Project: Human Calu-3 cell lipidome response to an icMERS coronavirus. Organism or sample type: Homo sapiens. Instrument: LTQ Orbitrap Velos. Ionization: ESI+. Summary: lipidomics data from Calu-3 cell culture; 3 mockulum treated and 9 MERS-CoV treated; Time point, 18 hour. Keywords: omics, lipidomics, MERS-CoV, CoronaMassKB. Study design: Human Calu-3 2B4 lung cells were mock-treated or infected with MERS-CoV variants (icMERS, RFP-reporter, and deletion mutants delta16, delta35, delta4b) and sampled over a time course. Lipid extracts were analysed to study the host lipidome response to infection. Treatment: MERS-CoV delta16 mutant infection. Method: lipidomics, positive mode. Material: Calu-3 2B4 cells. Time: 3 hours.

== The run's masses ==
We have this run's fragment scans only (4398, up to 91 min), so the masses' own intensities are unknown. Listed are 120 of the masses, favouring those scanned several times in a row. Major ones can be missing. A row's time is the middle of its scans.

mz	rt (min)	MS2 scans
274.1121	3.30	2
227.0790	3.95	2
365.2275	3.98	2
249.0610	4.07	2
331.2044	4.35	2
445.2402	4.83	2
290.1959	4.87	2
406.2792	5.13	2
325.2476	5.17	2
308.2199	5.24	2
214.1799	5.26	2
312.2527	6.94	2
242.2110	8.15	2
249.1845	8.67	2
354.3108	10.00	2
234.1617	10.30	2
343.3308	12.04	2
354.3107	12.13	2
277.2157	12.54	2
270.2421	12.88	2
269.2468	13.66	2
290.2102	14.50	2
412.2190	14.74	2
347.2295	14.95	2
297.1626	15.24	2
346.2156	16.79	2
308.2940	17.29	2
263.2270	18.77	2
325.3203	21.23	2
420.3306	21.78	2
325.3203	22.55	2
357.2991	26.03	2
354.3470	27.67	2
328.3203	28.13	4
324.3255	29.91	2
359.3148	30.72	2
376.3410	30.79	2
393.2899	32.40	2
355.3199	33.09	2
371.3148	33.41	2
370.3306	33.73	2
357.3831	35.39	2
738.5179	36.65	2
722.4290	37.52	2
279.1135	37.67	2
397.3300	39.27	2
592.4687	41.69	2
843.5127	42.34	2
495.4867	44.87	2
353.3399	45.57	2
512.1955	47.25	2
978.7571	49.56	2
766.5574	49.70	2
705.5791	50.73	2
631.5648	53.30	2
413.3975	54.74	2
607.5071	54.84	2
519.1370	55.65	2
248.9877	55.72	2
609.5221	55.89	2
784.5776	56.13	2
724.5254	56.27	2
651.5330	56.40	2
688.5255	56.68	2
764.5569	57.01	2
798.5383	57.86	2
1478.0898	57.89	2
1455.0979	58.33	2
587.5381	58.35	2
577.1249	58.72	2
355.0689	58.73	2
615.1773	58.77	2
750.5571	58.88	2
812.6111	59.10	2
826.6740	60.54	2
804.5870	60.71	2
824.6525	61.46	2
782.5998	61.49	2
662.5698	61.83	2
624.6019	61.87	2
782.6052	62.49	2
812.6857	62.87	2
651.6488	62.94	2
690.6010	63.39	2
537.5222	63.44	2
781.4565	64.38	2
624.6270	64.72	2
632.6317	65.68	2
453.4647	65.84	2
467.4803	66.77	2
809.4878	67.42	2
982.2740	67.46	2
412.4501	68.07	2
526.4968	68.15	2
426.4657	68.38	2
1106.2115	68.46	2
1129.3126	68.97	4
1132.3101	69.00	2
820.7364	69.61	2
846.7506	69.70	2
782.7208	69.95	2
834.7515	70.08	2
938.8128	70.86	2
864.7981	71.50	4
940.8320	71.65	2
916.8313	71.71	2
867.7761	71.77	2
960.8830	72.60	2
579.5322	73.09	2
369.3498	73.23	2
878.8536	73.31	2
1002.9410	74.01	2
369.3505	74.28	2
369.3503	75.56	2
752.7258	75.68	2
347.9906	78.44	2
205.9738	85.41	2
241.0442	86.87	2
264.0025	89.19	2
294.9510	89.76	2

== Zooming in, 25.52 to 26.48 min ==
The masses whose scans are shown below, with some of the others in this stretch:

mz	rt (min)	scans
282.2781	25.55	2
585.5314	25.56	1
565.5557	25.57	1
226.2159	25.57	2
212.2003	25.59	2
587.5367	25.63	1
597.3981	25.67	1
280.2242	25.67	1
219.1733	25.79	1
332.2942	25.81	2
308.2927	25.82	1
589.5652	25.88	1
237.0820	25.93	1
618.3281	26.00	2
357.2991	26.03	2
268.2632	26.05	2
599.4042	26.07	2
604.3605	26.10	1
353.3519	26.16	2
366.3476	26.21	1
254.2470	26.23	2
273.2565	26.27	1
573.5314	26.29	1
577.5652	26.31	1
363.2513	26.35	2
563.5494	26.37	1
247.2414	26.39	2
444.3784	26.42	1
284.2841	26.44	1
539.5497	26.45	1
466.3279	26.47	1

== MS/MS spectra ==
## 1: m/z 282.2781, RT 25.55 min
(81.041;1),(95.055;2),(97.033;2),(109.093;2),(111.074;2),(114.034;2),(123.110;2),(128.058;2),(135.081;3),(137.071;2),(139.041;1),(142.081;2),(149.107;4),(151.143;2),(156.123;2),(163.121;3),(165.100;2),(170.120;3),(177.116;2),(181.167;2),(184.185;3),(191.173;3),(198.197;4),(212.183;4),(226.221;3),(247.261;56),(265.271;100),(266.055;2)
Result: The ion is C18H36NO+. A better scan would help confirm this. Some main peaks are unassigned, so the spectrum may be mixed.

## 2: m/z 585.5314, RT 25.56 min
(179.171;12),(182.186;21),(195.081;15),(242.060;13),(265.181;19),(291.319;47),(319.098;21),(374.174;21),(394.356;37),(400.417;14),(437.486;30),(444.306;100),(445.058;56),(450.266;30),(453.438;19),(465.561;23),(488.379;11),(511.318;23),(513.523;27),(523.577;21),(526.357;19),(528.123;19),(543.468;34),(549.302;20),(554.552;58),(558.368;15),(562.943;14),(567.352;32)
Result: The ion is C36H70N2NaO2+. Another ion of the same compound would help confirm this. Some main peaks are unassigned, so the spectrum may be mixed.

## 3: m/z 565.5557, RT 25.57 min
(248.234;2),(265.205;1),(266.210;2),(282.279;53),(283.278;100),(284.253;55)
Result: Tentative composition C36H71N2O2+. The selected precursor is its M+2 isotope peak.

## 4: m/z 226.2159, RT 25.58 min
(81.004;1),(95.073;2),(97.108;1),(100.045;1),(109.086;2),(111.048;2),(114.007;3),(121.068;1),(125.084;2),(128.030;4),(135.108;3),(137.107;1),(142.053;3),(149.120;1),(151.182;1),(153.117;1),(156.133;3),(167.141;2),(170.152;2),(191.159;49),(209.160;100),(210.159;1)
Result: The ion is C14H28NO+. A better scan would help confirm this. Some main peaks are unassigned, so the spectrum may be mixed.

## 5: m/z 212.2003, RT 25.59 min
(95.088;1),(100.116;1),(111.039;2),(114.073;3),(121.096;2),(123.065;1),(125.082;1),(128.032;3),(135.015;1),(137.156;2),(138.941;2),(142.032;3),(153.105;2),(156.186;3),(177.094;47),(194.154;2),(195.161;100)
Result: Tentative composition C13H26NO+.

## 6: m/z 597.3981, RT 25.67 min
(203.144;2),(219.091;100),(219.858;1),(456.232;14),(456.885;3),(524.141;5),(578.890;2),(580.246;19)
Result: Tentatively Cn1c(=O)n(Cc2cc(C(C)(C)C)c(O)c(C(C)(C)C)c2)c(=O)n(Cc2cc(C(C)(C)C)c(O)c(C(C)(C)C)c2)c1=O (C34H49N3O5, [M+NH4]+). Another ion of the same compound would help confirm this.
Annotated peaks: 219.091 = C15H11N2+

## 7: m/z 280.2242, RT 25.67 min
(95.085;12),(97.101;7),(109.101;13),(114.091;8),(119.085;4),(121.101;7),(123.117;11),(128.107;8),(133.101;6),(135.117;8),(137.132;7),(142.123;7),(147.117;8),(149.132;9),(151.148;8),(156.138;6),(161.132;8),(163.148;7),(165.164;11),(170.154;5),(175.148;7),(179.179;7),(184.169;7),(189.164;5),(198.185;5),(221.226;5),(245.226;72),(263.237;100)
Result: By mass alone: 156.138 C9H18NO+, 142.123 C8H16NO+, 128.107 C7H14NO+, 114.091 C6H12NO+, 97.101 C7H13+.

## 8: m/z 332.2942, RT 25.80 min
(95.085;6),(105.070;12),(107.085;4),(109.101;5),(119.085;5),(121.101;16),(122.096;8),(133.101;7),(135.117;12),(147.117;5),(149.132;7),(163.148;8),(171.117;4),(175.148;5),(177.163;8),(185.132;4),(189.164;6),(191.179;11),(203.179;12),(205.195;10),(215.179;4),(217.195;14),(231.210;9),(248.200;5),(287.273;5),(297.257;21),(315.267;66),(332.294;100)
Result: A weak lead: FA 22:4 amide, C22H37NO, [M+H]+.
Annotated peaks: 95.085 = C7H11+; 105.070 = C8H9+; 107.085 = C8H11+; 109.101 = C8H13+; 119.085 = C9H11+; 121.101 = C9H13+; 122.096 = C8H12N+; 133.101 = C10H13+; 135.117 = C10H15+; 147.117 = C11H15+; 149.132 = C11H17+; 163.148 = C12H19+; 171.117 = C13H15+; 175.148 = C13H19+; 177.163 = C13H21+; 189.164 = C14H21+; 191.179 = C14H23+; 203.179 = C15H23+; 205.195 = C15H25+; 215.179 = C16H23+; 217.195 = C16H25+; 231.210 = C17H27+; 248.200 = C16H26NO+ loss of C6H12; 287.273 = C21H35+ loss of CH3NO; 297.257 = C22H33+ loss of H2O + NH3; 315.267 = C22H35O+ loss of NH3; 332.294 = C22H38NO+ (precursor)

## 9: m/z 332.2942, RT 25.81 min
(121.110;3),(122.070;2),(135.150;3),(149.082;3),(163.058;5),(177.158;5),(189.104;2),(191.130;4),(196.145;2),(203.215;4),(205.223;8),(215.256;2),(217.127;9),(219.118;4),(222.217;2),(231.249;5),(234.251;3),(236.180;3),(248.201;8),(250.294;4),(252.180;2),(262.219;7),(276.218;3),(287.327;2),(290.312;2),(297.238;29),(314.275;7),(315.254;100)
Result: The ion is C22H38NO+. A better scan would help confirm this.

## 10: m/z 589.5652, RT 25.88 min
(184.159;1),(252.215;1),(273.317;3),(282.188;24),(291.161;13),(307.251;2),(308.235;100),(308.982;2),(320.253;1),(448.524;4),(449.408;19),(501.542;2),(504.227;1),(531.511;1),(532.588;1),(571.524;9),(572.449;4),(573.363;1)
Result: Tentative composition C38H73N2O2+. A better scan would help confirm this.

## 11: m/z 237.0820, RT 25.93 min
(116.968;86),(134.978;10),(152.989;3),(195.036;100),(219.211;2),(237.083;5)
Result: Likely inorganic or metal-containing ion.

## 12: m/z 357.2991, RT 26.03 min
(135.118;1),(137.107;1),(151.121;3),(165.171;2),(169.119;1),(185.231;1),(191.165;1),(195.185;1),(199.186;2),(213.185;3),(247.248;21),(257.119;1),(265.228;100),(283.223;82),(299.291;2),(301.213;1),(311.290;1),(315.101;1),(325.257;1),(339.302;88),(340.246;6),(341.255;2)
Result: The ion is C21H41O4+. A better scan would help confirm this. Some main peaks are unassigned, so the spectrum may be mixed.

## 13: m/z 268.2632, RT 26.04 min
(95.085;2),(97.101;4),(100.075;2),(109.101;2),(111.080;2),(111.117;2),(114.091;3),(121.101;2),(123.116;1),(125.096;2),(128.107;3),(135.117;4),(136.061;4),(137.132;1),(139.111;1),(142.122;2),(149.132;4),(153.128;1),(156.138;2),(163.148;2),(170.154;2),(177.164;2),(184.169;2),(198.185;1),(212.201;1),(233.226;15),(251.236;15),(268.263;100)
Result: A weak lead: FA 17:1 amide, C17H33NO, [M+H]+.
Annotated peaks: 95.085 = C7H11+; 97.101 = C7H13+; 100.075 = C5H10NO+; 109.101 = C8H13+; 111.080 = C7H11O+; 111.117 = C8H15+; 114.091 = C6H12NO+; 121.101 = C9H13+; 123.116 = C9H15+; 125.096 = C8H13O+; 128.107 = C7H14NO+; 135.117 = C10H15+; 137.132 = C10H17+; 139.111 = C9H15O+; 142.122 = C8H16NO+; 153.128 = C10H17O+; 156.138 = C9H18NO+; 170.154 = C10H20NO+ loss of C7H14; 184.169 = C11H22NO+ loss of C6H12; 198.185 = C12H24NO+ loss of C5H10; 212.201 = C13H26NO+ loss of C4H8; 233.226 = C17H29+ loss of H2O + NH3; 251.236 = C17H31O+ loss of NH3; 268.263 = C17H34NO+ (precursor)

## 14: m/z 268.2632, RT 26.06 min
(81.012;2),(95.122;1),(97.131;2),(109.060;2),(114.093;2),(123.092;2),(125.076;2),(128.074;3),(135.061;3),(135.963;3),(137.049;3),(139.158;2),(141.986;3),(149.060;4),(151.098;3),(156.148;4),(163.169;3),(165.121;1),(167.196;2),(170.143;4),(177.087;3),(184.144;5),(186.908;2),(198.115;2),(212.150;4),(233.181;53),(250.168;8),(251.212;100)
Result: The ion is C17H34NO+. A better scan would help confirm this. Some main peaks are unassigned, so the spectrum may be mixed.

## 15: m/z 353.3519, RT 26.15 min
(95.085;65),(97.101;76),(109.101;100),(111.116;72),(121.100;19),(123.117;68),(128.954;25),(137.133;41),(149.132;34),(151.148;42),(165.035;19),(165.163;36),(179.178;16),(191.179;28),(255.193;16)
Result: Tentative composition C22H45N2O+. A better scan would help confirm this.
Annotated peaks: 95.085 = C7H11+; 97.101 = C7H13+; 109.101 = C8H13+; 111.116 = C8H15+; 121.100 = C9H13+; 123.117 = C9H15+; 137.133 = C10H17+; 149.132 = C11H17+; 151.148 = C11H19+; 165.163 = C12H21+; 191.179 = C14H23+

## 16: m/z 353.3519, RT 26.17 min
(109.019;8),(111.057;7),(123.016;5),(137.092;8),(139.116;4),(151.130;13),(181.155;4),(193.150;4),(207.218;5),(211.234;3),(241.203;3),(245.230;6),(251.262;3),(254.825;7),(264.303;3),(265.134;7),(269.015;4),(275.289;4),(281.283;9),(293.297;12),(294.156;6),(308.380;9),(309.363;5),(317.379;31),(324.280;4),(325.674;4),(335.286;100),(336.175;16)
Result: Tentative composition C22H45N2O+. A better scan would help confirm this.

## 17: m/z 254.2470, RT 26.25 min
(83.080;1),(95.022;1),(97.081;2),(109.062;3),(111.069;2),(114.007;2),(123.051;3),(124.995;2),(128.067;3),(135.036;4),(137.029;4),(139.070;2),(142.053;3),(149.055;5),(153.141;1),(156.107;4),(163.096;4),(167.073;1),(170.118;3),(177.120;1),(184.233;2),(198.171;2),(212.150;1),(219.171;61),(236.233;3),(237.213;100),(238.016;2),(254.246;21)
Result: The ion is C16H32NO+. A better scan would help confirm this. Some main peaks are unassigned, so the spectrum may be mixed.

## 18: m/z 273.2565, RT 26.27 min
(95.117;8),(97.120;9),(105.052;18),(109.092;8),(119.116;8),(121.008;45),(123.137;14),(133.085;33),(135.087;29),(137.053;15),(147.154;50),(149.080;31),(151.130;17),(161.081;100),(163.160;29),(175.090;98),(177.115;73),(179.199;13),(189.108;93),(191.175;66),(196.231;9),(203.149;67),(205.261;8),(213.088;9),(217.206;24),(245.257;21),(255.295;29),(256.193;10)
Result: The ion is C20H33+. A better scan would help confirm this.

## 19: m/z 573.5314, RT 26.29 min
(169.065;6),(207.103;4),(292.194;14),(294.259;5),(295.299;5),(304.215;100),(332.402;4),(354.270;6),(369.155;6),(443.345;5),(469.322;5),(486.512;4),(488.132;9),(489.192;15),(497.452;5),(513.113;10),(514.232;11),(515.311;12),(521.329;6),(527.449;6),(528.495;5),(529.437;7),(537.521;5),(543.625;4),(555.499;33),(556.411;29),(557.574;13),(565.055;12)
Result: Tentative composition C35H70N2NaO2+. Another ion of the same compound would help confirm this.

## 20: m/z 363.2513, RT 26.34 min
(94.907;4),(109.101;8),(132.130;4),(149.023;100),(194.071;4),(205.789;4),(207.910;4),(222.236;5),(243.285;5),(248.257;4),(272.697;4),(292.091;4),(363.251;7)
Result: Tentatively Diheptyl phthalate, CCCCCCCOC(=O)c1ccccc1C(=O)OCCCCCCC or a related isomer (C22H34O4, [M+H]+).
Possible structures for C22H34O4 [M+H]+ (probability): Diheptyl phthalate, CCCCCCCOC(=O)c1ccccc1C(=O)OCCCCCCC, p=0.09; Diisoheptyl phthalate, CC(C)CCCCOC(=O)c1ccccc1C(=O)OCCCCC(C)C, p=0.07; not listed, p=0.84
Annotated peaks: 109.101 = C8H13+; 149.023 = C8H5O3+; 363.251 = C22H35O4+ (precursor)

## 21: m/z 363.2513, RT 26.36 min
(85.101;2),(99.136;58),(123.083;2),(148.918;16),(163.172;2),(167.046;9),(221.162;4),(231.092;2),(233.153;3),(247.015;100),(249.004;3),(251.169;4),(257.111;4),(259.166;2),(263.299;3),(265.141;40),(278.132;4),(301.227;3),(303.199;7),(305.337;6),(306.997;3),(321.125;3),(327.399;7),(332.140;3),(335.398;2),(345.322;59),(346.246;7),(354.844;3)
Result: Tentative composition C22H35O4+. A better scan would help confirm this.

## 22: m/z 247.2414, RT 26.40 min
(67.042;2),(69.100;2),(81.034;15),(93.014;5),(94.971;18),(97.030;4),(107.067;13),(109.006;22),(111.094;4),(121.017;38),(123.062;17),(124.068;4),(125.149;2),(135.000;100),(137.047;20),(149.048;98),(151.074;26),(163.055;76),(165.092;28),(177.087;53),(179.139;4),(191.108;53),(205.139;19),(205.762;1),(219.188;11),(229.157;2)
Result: The ion is C18H31+. A better scan would help confirm this. Some main peaks are unassigned, so the spectrum may be mixed.

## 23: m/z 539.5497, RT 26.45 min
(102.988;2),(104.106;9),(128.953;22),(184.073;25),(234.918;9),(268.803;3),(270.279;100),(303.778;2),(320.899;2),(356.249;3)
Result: Tentative composition C34H71N2O2+.
Annotated peaks: 104.106 = C5H14NO+; 270.279 = C17H36NO+

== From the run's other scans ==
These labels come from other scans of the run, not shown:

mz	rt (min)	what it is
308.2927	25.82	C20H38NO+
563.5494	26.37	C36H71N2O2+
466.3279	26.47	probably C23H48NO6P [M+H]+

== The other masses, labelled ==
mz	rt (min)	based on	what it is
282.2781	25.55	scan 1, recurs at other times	probably C18H36NO+ (the spectrum may be mixed) (perhaps background, or a peak's tail)
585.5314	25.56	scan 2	probably C36H70N2NaO2+ (the spectrum may be mixed)
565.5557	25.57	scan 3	perhaps an isotope peak of C36H71N2O2+
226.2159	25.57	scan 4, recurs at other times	probably C14H28NO+ (the spectrum may be mixed) (perhaps background, or a peak's tail)
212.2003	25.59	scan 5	tentatively C13H26NO+
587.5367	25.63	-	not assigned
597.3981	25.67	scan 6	tentatively Cn1c(=O)n(Cc2cc(C(C)(C)C)c(O)c(C(C)(C)C)c2)c(=O)n(Cc2cc(C(C)(C)C)c(O)c(C(C)(C)C)c2)c1=O, C34H49N3O5 [M+NH4]+, usually a lab contaminant
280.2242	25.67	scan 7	not assigned
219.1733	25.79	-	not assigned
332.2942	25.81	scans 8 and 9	tentatively FA 22:4 amide, C22H37NO [M+H]+
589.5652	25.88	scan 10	tentatively C38H73N2O2+
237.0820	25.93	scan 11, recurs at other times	probably an inorganic or metal-containing ion (perhaps background, or a peak's tail)
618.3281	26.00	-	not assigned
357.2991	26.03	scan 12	probably C21H41O4+ (the spectrum may be mixed)
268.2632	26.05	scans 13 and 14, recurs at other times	tentatively FA 17:1 amide, C17H33NO [M+H]+, usually a lab contaminant (perhaps background, or a peak's tail)
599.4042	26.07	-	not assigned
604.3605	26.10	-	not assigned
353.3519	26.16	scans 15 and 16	tentatively C22H45N2O+
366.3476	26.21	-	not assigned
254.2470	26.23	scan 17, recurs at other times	probably C16H32NO+ (the spectrum may be mixed) (perhaps background, or a peak's tail)
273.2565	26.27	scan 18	probably C20H33+
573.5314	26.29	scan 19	tentatively C35H70N2NaO2+
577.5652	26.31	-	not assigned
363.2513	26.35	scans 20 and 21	tentatively Diheptyl phthalate or an isomer, C22H34O4 [M+H]+, usually a lab contaminant
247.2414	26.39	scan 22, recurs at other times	probably C18H31+ (the spectrum may be mixed) (perhaps background, or a peak's tail)
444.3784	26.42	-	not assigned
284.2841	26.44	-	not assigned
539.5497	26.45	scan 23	tentatively C34H71N2O2+